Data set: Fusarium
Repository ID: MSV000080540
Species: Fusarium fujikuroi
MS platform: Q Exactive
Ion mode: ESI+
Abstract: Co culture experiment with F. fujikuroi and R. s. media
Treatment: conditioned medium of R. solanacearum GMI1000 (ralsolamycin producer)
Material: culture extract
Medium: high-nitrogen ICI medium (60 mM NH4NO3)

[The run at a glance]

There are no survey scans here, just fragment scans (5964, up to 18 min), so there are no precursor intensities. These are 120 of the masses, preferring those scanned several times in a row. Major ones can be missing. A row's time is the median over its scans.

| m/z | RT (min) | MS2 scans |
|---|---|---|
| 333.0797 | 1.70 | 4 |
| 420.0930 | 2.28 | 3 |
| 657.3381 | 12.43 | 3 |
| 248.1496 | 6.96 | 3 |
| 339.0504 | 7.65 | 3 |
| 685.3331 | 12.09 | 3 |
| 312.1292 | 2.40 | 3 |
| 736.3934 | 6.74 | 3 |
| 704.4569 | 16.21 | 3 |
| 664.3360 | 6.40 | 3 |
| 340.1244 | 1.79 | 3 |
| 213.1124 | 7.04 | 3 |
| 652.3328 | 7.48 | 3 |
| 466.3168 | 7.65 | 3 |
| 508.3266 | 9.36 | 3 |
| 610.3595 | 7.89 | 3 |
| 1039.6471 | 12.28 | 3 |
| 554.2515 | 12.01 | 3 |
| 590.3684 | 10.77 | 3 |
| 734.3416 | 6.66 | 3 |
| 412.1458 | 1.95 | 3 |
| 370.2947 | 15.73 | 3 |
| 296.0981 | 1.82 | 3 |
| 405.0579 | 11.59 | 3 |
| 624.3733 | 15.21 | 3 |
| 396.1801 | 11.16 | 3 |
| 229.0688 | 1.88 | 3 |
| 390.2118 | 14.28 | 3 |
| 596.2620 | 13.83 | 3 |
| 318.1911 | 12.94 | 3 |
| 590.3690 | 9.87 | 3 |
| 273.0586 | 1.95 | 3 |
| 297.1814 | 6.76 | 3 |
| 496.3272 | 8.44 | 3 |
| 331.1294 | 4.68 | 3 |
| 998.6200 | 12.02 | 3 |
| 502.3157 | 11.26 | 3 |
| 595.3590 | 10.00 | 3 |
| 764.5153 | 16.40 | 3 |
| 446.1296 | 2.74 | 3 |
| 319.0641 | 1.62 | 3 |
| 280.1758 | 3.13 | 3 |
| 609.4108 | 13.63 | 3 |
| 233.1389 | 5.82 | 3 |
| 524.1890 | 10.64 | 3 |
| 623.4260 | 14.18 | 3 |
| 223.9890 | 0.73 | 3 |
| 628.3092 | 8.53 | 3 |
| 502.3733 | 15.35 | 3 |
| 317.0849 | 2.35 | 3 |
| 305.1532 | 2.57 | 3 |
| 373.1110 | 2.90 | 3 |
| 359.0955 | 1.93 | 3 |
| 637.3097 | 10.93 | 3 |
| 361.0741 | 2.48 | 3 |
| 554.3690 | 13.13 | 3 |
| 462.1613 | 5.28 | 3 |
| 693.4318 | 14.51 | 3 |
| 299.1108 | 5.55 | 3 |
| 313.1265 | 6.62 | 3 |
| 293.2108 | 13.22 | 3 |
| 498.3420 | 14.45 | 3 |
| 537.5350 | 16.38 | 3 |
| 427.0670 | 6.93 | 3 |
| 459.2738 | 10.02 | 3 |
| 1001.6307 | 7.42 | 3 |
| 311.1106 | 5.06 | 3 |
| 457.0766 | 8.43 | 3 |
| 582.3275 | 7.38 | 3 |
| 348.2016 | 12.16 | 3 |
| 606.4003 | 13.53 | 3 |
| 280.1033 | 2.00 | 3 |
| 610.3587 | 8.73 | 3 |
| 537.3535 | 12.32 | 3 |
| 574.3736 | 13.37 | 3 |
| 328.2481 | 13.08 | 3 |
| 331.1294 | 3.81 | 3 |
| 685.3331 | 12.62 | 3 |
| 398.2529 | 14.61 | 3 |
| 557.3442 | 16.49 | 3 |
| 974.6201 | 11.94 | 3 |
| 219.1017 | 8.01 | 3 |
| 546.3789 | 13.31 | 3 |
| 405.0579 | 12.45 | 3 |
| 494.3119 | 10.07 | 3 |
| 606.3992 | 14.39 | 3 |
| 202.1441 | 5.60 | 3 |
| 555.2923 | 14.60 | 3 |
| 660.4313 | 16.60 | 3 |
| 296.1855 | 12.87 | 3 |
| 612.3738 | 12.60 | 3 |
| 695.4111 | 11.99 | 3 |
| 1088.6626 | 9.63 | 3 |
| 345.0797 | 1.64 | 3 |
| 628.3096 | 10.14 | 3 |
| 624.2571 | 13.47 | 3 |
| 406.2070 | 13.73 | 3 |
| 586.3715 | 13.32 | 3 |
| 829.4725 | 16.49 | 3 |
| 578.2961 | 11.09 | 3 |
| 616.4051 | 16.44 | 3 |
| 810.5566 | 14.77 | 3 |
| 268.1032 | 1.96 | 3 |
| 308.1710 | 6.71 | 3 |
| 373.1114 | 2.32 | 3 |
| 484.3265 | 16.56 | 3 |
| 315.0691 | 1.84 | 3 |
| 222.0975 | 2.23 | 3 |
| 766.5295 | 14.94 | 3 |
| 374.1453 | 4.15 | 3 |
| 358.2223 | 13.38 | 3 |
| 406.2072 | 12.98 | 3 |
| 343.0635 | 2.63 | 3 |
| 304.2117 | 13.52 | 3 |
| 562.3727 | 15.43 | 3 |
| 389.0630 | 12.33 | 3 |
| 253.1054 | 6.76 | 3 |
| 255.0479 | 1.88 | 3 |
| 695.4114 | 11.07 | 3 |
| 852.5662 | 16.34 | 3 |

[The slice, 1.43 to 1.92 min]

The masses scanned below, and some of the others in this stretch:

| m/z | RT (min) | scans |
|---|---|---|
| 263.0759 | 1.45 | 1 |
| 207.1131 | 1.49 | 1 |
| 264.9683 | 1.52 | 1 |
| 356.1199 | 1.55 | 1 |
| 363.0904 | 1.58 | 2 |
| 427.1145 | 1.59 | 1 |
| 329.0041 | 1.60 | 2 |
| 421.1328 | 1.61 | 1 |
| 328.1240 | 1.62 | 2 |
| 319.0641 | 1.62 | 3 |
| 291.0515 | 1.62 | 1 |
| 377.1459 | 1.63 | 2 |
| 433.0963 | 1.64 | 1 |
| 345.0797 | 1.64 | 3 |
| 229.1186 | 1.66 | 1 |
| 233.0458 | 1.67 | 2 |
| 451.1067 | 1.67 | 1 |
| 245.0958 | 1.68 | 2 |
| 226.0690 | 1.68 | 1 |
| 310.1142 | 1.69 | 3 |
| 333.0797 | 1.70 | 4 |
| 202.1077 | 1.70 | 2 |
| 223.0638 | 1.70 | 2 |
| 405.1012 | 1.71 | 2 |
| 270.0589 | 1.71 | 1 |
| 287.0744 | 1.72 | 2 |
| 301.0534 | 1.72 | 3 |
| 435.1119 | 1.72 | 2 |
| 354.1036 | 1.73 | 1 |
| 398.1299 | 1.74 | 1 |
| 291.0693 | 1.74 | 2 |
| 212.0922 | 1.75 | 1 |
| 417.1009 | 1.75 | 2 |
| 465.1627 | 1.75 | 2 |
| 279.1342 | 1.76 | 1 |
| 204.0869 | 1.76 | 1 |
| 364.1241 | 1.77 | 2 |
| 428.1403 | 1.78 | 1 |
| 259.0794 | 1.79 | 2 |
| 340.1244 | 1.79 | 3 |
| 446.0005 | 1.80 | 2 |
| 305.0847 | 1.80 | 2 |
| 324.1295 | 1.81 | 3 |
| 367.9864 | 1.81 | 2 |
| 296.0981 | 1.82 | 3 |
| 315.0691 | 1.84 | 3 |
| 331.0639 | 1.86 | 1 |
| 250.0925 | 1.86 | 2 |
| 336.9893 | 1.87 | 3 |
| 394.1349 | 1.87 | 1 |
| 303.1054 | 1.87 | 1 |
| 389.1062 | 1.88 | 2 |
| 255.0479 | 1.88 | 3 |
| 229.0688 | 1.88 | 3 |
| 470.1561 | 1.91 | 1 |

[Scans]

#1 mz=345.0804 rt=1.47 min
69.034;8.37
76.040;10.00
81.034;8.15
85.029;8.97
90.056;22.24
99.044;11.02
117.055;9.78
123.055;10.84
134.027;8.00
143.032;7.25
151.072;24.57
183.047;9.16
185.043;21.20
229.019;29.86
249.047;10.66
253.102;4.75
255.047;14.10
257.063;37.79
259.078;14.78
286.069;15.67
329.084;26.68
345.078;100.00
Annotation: Fragments with one fitting formula: 117.055 C5H9O3+, 99.044 C5H7O2+, 90.056 C3H8NO2+, 85.029 C4H5O2+, 81.034 C5H5O+, 76.040 C2H6NO2+, 69.034 C4H5O+. No confident formula. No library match.

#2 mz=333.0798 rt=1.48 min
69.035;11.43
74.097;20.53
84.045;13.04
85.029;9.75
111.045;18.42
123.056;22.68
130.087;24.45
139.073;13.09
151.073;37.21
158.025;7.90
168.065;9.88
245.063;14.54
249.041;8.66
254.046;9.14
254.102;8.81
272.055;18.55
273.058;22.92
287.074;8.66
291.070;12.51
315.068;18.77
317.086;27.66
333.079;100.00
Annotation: Likely metal adduct ion. Confidence 0.54.

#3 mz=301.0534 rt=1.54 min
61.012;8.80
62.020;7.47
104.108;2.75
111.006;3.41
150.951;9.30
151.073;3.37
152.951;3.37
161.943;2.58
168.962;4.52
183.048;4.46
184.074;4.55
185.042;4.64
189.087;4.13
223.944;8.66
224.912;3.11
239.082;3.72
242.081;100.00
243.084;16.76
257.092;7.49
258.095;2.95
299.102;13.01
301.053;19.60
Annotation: Likely metal adduct ion. Confidence 0.56.

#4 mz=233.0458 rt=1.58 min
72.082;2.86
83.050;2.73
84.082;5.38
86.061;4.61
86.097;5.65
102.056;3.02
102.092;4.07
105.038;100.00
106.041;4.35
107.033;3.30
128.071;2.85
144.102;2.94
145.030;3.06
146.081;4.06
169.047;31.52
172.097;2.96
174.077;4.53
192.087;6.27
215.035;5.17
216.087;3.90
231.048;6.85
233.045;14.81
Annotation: Fragments with one fitting formula: 84.082 C5H10N+. No confident formula. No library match.

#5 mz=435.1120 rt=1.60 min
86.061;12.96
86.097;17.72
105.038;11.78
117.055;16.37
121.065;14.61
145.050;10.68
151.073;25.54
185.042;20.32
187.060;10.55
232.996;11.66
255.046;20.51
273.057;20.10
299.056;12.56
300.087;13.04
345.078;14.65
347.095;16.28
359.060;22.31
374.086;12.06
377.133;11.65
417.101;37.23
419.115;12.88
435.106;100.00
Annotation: Fragments with one fitting formula: 121.065 C8H9O+, 117.055 C5H9O3+, 86.097 C5H12N+, 86.061 C4H8NO+. No confident formula. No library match.

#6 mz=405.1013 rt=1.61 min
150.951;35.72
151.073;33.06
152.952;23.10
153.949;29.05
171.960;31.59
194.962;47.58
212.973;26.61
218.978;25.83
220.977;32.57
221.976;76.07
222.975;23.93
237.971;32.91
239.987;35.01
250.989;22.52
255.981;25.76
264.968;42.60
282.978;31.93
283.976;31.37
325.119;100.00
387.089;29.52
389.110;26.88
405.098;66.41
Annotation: Likely iron adduct ion: FeC14H27N3O5S+. Confidence 0.81.

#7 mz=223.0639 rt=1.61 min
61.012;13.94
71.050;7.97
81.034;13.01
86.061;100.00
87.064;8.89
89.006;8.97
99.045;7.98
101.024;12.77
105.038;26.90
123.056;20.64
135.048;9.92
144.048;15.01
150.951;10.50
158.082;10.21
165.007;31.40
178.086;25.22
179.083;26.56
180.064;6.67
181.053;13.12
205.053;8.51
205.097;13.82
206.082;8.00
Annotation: Precursor loses C6H10O5 to 61.012. Fragments with one fitting formula: 123.056 C6H7N2O+, 101.024 C4H5O3+, 99.045 C5H7O2+, 81.034 C5H5O+. No confident formula. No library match.

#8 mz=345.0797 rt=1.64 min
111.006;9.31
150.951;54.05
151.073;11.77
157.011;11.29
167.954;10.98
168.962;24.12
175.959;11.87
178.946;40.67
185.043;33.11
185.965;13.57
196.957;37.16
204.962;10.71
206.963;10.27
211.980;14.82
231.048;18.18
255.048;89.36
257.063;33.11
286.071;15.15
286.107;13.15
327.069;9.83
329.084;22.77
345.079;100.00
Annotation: No confident formula. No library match.

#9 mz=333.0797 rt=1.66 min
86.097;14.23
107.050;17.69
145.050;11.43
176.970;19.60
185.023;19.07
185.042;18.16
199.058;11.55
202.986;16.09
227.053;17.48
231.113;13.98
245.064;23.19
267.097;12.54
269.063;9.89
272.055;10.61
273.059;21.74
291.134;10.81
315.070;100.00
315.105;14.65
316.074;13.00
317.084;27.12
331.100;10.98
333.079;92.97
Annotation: Precursor loses H2O to 315.070. Fragments with one fitting formula: 107.050 C7H7O+, 86.097 C5H12N+. No confident formula. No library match.

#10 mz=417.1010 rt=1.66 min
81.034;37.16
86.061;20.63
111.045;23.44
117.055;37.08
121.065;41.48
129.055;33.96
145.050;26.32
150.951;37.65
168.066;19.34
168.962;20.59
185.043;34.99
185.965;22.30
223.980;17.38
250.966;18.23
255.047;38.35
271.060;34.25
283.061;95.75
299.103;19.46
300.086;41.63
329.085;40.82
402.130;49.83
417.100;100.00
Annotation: Fragments with one fitting formula: 129.055 C6H9O3+, 121.065 C8H9O+, 117.055 C5H9O3+, 111.045 C6H7O2+, 86.061 C4H8NO+, 81.034 C5H5O+. No confident formula. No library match.

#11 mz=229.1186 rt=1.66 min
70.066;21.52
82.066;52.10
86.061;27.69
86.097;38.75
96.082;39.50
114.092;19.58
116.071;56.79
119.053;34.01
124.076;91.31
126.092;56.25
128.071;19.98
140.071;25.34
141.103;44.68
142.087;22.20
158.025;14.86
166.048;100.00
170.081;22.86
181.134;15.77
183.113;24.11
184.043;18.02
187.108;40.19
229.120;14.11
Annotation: Best ion formula, uncertain: C10H17N2O4+. Confidence 0.74.
Assigned peaks: 70.066 C4H8N+ | 82.066 C5H8N+ | 86.061 C4H8NO+ | 86.097 C5H12N+ | 96.082 C6H10N+ | 114.092 C6H12NO+ | 116.071 C5H10NO2+ | 124.076 C7H10NO+ | 126.092 C7H12NO+ | 128.071 C6H10NO2+ | 140.071 C7H10NO2+ | 141.103 C7H13N2O+ | 142.087 C7H12NO2+ | 170.081 C8H12NO3+ | 183.113 C9H15N2O2+ | 187.108 C8H15N2O3+ | 229.120 C10H17N2O4+ (precursor)

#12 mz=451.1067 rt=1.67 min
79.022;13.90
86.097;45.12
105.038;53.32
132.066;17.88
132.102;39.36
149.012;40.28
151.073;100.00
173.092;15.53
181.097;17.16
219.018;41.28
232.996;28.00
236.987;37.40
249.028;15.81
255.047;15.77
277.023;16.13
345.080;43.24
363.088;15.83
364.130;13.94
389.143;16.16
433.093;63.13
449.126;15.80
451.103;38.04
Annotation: Fragments with one fitting formula: 173.092 C7H13N2O3+, 132.102 C6H14NO2+, 132.066 C5H10NO3+, 86.097 C5H12N+. No confident formula. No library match.

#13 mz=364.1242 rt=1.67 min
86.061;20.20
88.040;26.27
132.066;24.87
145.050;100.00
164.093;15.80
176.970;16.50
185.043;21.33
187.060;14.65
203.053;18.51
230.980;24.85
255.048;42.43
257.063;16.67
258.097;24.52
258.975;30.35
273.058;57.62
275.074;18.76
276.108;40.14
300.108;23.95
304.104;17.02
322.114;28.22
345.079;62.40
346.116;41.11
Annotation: Best ion formula, uncertain: C14H22NO10+. A better scan would help confirm this.

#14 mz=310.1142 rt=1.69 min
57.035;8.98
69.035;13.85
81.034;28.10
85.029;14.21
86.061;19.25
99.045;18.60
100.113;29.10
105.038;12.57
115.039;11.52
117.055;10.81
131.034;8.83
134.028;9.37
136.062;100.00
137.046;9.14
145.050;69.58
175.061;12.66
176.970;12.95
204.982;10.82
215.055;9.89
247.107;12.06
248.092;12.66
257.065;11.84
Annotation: Best ion formula, uncertain: C12H16N5O5+. A better scan would help confirm this. Confidence 0.68.
Assigned peaks: 57.035 C3H5O+ | 69.035 C4H5O+ | 81.034 C5H5O+ | 85.029 C4H5O2+ | 86.061 C4H8NO+ | 99.045 C5H7O2+ | 115.039 C5H7O3+ | 117.055 C5H9O3+ | 131.034 C5H7O4+ | 136.062 C5H6N5+ | 137.046 C5H5N4O+ | 145.050 C6H9O4+ | 175.061 C7H11O5+ | 247.107 C11H13N5O2+• | 248.092 C11H12N4O3+•
Structure candidates for C12H15N5O5 [M+H]+, most likely first: CC(=O)OCC1OC(n2cnc3c(N)ncnc32)C(O)C1O, p=0.09 | CC(=O)OC1C(O)C(CO)OC1n1cnc2c(N)ncnc21, p=0.07 | CC(=O)OC1C(CO)OC(n2cnc3c(N)ncnc32)C1O, p=0.03 | something else, p=0.81

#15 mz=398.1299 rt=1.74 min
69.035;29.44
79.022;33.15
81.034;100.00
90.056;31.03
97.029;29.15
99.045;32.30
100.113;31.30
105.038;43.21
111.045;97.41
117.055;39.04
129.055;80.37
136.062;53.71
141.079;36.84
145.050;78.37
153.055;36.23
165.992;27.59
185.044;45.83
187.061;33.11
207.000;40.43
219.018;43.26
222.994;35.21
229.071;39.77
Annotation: Fragments with one fitting formula: 153.055 C8H9O3+, 136.062 C5H6N5+, 129.055 C6H9O3+, 117.055 C5H9O3+, 111.045 C6H7O2+, 100.113 C6H14N+, 99.045 C5H7O2+, 97.029 C5H5O2+, 90.056 C3H8NO2+, 81.034 C5H5O+. Tentative formulas, best first: C15H20N5O8+, score 0.42. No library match.

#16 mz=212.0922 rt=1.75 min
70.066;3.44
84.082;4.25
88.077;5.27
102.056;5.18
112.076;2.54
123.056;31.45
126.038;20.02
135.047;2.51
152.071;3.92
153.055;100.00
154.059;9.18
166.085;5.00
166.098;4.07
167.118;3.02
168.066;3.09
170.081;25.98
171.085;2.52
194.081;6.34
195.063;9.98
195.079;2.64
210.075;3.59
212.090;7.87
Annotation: Likely formula C10H13NO4 ([M+H]+, ion C10H14NO4+). Confidence 0.93.
Assigned peaks: 84.082 C5H10N+ | 88.077 C4H10NO+ | 102.056 C4H8NO2+ | 153.055 C8H9O3+ | 170.081 C8H12NO3+ | 194.081 C10H12NO3+

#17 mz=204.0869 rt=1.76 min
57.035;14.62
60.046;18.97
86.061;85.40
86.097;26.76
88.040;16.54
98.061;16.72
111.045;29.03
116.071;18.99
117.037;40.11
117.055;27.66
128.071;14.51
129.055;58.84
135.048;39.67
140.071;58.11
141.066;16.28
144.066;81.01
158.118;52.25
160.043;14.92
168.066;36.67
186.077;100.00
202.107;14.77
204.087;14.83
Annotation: Ion formula C8H14NO5+; adduct and structure open. Confidence 1.00.
Assigned peaks: 57.035 C3H5O+ | 60.046 C2H6NO+ | 86.061 C4H8NO+ | 86.097 C5H12N+ | 88.040 C3H6NO2+ | 98.061 C5H8NO+ | 111.045 C6H7O2+ | 116.071 C5H10NO2+ | 117.055 C5H9O3+ | 128.071 C6H10NO2+ | 129.055 C6H9O3+ | 140.071 C7H10NO2+ | 144.066 C6H10NO3+ | 168.066 C8H10NO3+ | 186.077 C8H12NO4+ | 204.087 C8H14NO5+ (precursor)

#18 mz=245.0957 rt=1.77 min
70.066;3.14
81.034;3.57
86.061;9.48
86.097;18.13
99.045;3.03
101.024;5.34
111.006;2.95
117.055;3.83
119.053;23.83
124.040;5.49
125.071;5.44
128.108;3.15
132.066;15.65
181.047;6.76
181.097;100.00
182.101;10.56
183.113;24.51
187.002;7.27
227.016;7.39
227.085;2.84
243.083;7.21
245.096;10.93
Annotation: Best ion formula, uncertain: C10H17N2O3S+. A better scan would help confirm this. Confidence 0.53.
Assigned peaks: 86.061 C4H8NO+ | 86.097 C5H12N+ | 101.024 C4H5O3+ | 119.053 C5H11OS+ | 124.040 C6H6NO2+ | 125.071 C6H9N2O+ | 132.066 C5H10NO3+ | 181.097 C9H13N2O2+ | 183.113 C9H15N2O2+ | 245.096 C10H17N2O3S+ (precursor)
Structure candidates for C10H16N2O3S [M+H]+, most likely first: Cyclo(L-Pro-OMet), C[S+]([O-])CCC1NC(=O)C2CCCN2C1=O, p=0.27 | something else, p=0.73

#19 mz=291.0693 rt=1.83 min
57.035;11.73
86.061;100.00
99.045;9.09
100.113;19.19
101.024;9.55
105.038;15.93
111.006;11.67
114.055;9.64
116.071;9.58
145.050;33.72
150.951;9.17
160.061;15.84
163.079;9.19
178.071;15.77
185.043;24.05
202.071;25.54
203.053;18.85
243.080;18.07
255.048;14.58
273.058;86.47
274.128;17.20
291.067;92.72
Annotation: Precursor loses C6H12O6 to 111.006. Fragments with one fitting formula: 116.071 C5H10NO2+, 114.055 C5H8NO2+, 101.024 C4H5O3+, 99.045 C5H7O2+, 86.061 C4H8NO+. No confident formula. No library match.

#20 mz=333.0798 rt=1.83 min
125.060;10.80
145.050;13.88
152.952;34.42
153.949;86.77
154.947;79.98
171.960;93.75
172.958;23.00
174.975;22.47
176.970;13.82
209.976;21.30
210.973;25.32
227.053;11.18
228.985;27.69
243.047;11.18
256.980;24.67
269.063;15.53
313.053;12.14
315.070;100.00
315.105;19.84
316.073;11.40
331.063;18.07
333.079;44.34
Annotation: Precursor loses H2O to 315.070. Fragments with one fitting formula: 125.060 C7H9O2+. No confident formula. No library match.

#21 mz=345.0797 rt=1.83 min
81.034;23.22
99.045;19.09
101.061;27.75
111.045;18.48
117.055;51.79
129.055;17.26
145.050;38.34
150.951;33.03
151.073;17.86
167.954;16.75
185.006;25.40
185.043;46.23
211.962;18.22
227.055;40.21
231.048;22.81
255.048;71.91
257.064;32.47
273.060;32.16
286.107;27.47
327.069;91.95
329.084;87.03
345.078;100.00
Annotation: Precursor loses H2O to 327.069. Fragments with one fitting formula: 129.055 C6H9O3+, 117.055 C5H9O3+, 111.045 C6H7O2+, 101.061 C5H9O2+, 99.045 C5H7O2+, 81.034 C5H5O+. No confident formula. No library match.

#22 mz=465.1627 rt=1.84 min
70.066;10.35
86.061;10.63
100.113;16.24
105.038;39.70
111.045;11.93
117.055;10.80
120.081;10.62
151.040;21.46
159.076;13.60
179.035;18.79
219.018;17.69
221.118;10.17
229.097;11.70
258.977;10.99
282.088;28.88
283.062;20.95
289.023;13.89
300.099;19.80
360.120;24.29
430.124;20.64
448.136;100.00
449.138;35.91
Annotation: Fragments with one fitting formula: 159.076 C6H11N2O3+, 120.081 C8H10N+, 117.055 C5H9O3+, 111.045 C6H7O2+, 100.113 C6H14N+, 86.061 C4H8NO+. No confident formula. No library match.

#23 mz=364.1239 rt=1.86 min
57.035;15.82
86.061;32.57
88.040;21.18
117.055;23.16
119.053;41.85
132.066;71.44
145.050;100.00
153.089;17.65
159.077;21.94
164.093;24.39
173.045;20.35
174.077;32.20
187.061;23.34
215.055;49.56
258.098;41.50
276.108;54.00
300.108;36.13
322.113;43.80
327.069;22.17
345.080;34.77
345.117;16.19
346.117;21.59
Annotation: Best ion formula, uncertain: C14H22NO10+. Confidence 0.77.
Assigned peaks: 86.061 C4H8NO+ | 88.040 C3H6NO2+ | 117.055 C5H9O3+ | 132.066 C5H10NO3+ | 145.050 C6H9O4+ | 164.093 C6H14NO4+ | 173.045 C7H9O5+ | 174.077 C7H12NO4+ | 187.061 C8H11O5+ | 215.055 C9H11O6+ | 258.098 C11H16NO6+ | 276.108 C11H18NO7+ | 300.108 C13H18NO7+ | 322.113 C12H20NO9+

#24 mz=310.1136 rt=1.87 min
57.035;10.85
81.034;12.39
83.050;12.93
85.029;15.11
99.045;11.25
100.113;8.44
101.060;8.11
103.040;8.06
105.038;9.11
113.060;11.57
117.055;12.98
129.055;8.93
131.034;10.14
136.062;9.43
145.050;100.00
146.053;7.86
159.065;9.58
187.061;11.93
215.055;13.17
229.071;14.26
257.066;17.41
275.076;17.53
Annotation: Likely formula C11H16O9 ([M+NH4]+, ion C11H20NO9+). This ion alone may not settle the call. Confidence 0.75.
Assigned peaks: 57.035 C3H5O+ | 81.034 C5H5O+ | 83.050 C5H7O+ | 85.029 C4H5O2+ | 99.045 C5H7O2+ | 101.060 C5H9O2+ | 103.040 C4H7O3+ | 113.060 C6H9O2+ | 117.055 C5H9O3+ | 129.055 C6H9O3+ | 131.034 C5H7O4+ | 145.050 C6H9O4+ | 159.065 C7H11O4+ | 187.061 C8H11O5+ | 215.055 C9H11O6+ | 229.071 C10H13O6+ | 257.066 C11H13O7+ | 275.076 C11H15O8+

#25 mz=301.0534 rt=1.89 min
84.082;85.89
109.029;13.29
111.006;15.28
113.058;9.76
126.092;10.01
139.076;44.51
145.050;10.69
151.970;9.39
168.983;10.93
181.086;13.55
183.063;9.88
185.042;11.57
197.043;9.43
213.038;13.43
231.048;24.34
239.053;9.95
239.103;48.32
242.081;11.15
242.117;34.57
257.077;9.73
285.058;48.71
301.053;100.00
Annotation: Fragments with one fitting formula: 109.029 C6H5O2+, 84.082 C5H10N+. No confident formula. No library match.

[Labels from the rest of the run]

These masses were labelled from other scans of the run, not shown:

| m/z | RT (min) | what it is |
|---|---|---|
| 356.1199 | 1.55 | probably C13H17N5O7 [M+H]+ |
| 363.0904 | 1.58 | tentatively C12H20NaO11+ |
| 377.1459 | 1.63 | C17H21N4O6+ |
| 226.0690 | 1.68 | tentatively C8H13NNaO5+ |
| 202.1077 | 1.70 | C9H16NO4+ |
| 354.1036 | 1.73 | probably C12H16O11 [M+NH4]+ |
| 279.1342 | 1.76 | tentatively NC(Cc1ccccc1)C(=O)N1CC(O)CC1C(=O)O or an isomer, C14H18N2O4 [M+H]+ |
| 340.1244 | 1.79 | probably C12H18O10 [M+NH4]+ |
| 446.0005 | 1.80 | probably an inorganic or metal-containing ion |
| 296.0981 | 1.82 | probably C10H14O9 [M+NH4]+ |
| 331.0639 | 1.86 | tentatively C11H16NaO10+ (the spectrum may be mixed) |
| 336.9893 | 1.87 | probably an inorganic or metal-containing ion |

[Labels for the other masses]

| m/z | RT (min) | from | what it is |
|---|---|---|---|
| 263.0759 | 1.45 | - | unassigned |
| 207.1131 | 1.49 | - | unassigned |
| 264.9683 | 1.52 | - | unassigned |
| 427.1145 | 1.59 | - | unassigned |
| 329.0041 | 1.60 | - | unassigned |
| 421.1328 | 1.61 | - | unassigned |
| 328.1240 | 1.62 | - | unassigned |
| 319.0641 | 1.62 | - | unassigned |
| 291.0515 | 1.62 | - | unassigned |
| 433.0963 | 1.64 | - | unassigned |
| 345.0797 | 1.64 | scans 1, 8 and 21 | unassigned |
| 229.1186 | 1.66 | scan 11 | tentatively C10H17N2O4+ |
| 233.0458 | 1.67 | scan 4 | unassigned |
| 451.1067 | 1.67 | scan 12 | unassigned |
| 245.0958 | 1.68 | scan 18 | tentatively C10H17N2O3S+ |
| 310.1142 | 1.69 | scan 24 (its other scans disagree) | probably C11H16O9 [M+NH4]+ |
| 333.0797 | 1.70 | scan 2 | probably a metal adduct ion |
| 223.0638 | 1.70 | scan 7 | unassigned |
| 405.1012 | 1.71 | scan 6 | probably an iron adduct ion |
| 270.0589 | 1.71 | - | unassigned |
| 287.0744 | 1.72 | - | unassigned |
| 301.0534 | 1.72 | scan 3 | probably a metal adduct ion |
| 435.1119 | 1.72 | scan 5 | unassigned |
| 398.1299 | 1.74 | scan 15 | unassigned |
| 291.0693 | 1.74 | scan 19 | unassigned |
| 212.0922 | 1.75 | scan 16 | probably C10H13NO4 [M+H]+ |
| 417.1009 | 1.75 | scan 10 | unassigned |
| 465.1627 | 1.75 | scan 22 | unassigned |
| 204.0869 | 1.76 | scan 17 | C8H14NO5+ |
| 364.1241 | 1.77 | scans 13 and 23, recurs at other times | tentatively C14H22NO10+ (perhaps background, or a peak's tail) |
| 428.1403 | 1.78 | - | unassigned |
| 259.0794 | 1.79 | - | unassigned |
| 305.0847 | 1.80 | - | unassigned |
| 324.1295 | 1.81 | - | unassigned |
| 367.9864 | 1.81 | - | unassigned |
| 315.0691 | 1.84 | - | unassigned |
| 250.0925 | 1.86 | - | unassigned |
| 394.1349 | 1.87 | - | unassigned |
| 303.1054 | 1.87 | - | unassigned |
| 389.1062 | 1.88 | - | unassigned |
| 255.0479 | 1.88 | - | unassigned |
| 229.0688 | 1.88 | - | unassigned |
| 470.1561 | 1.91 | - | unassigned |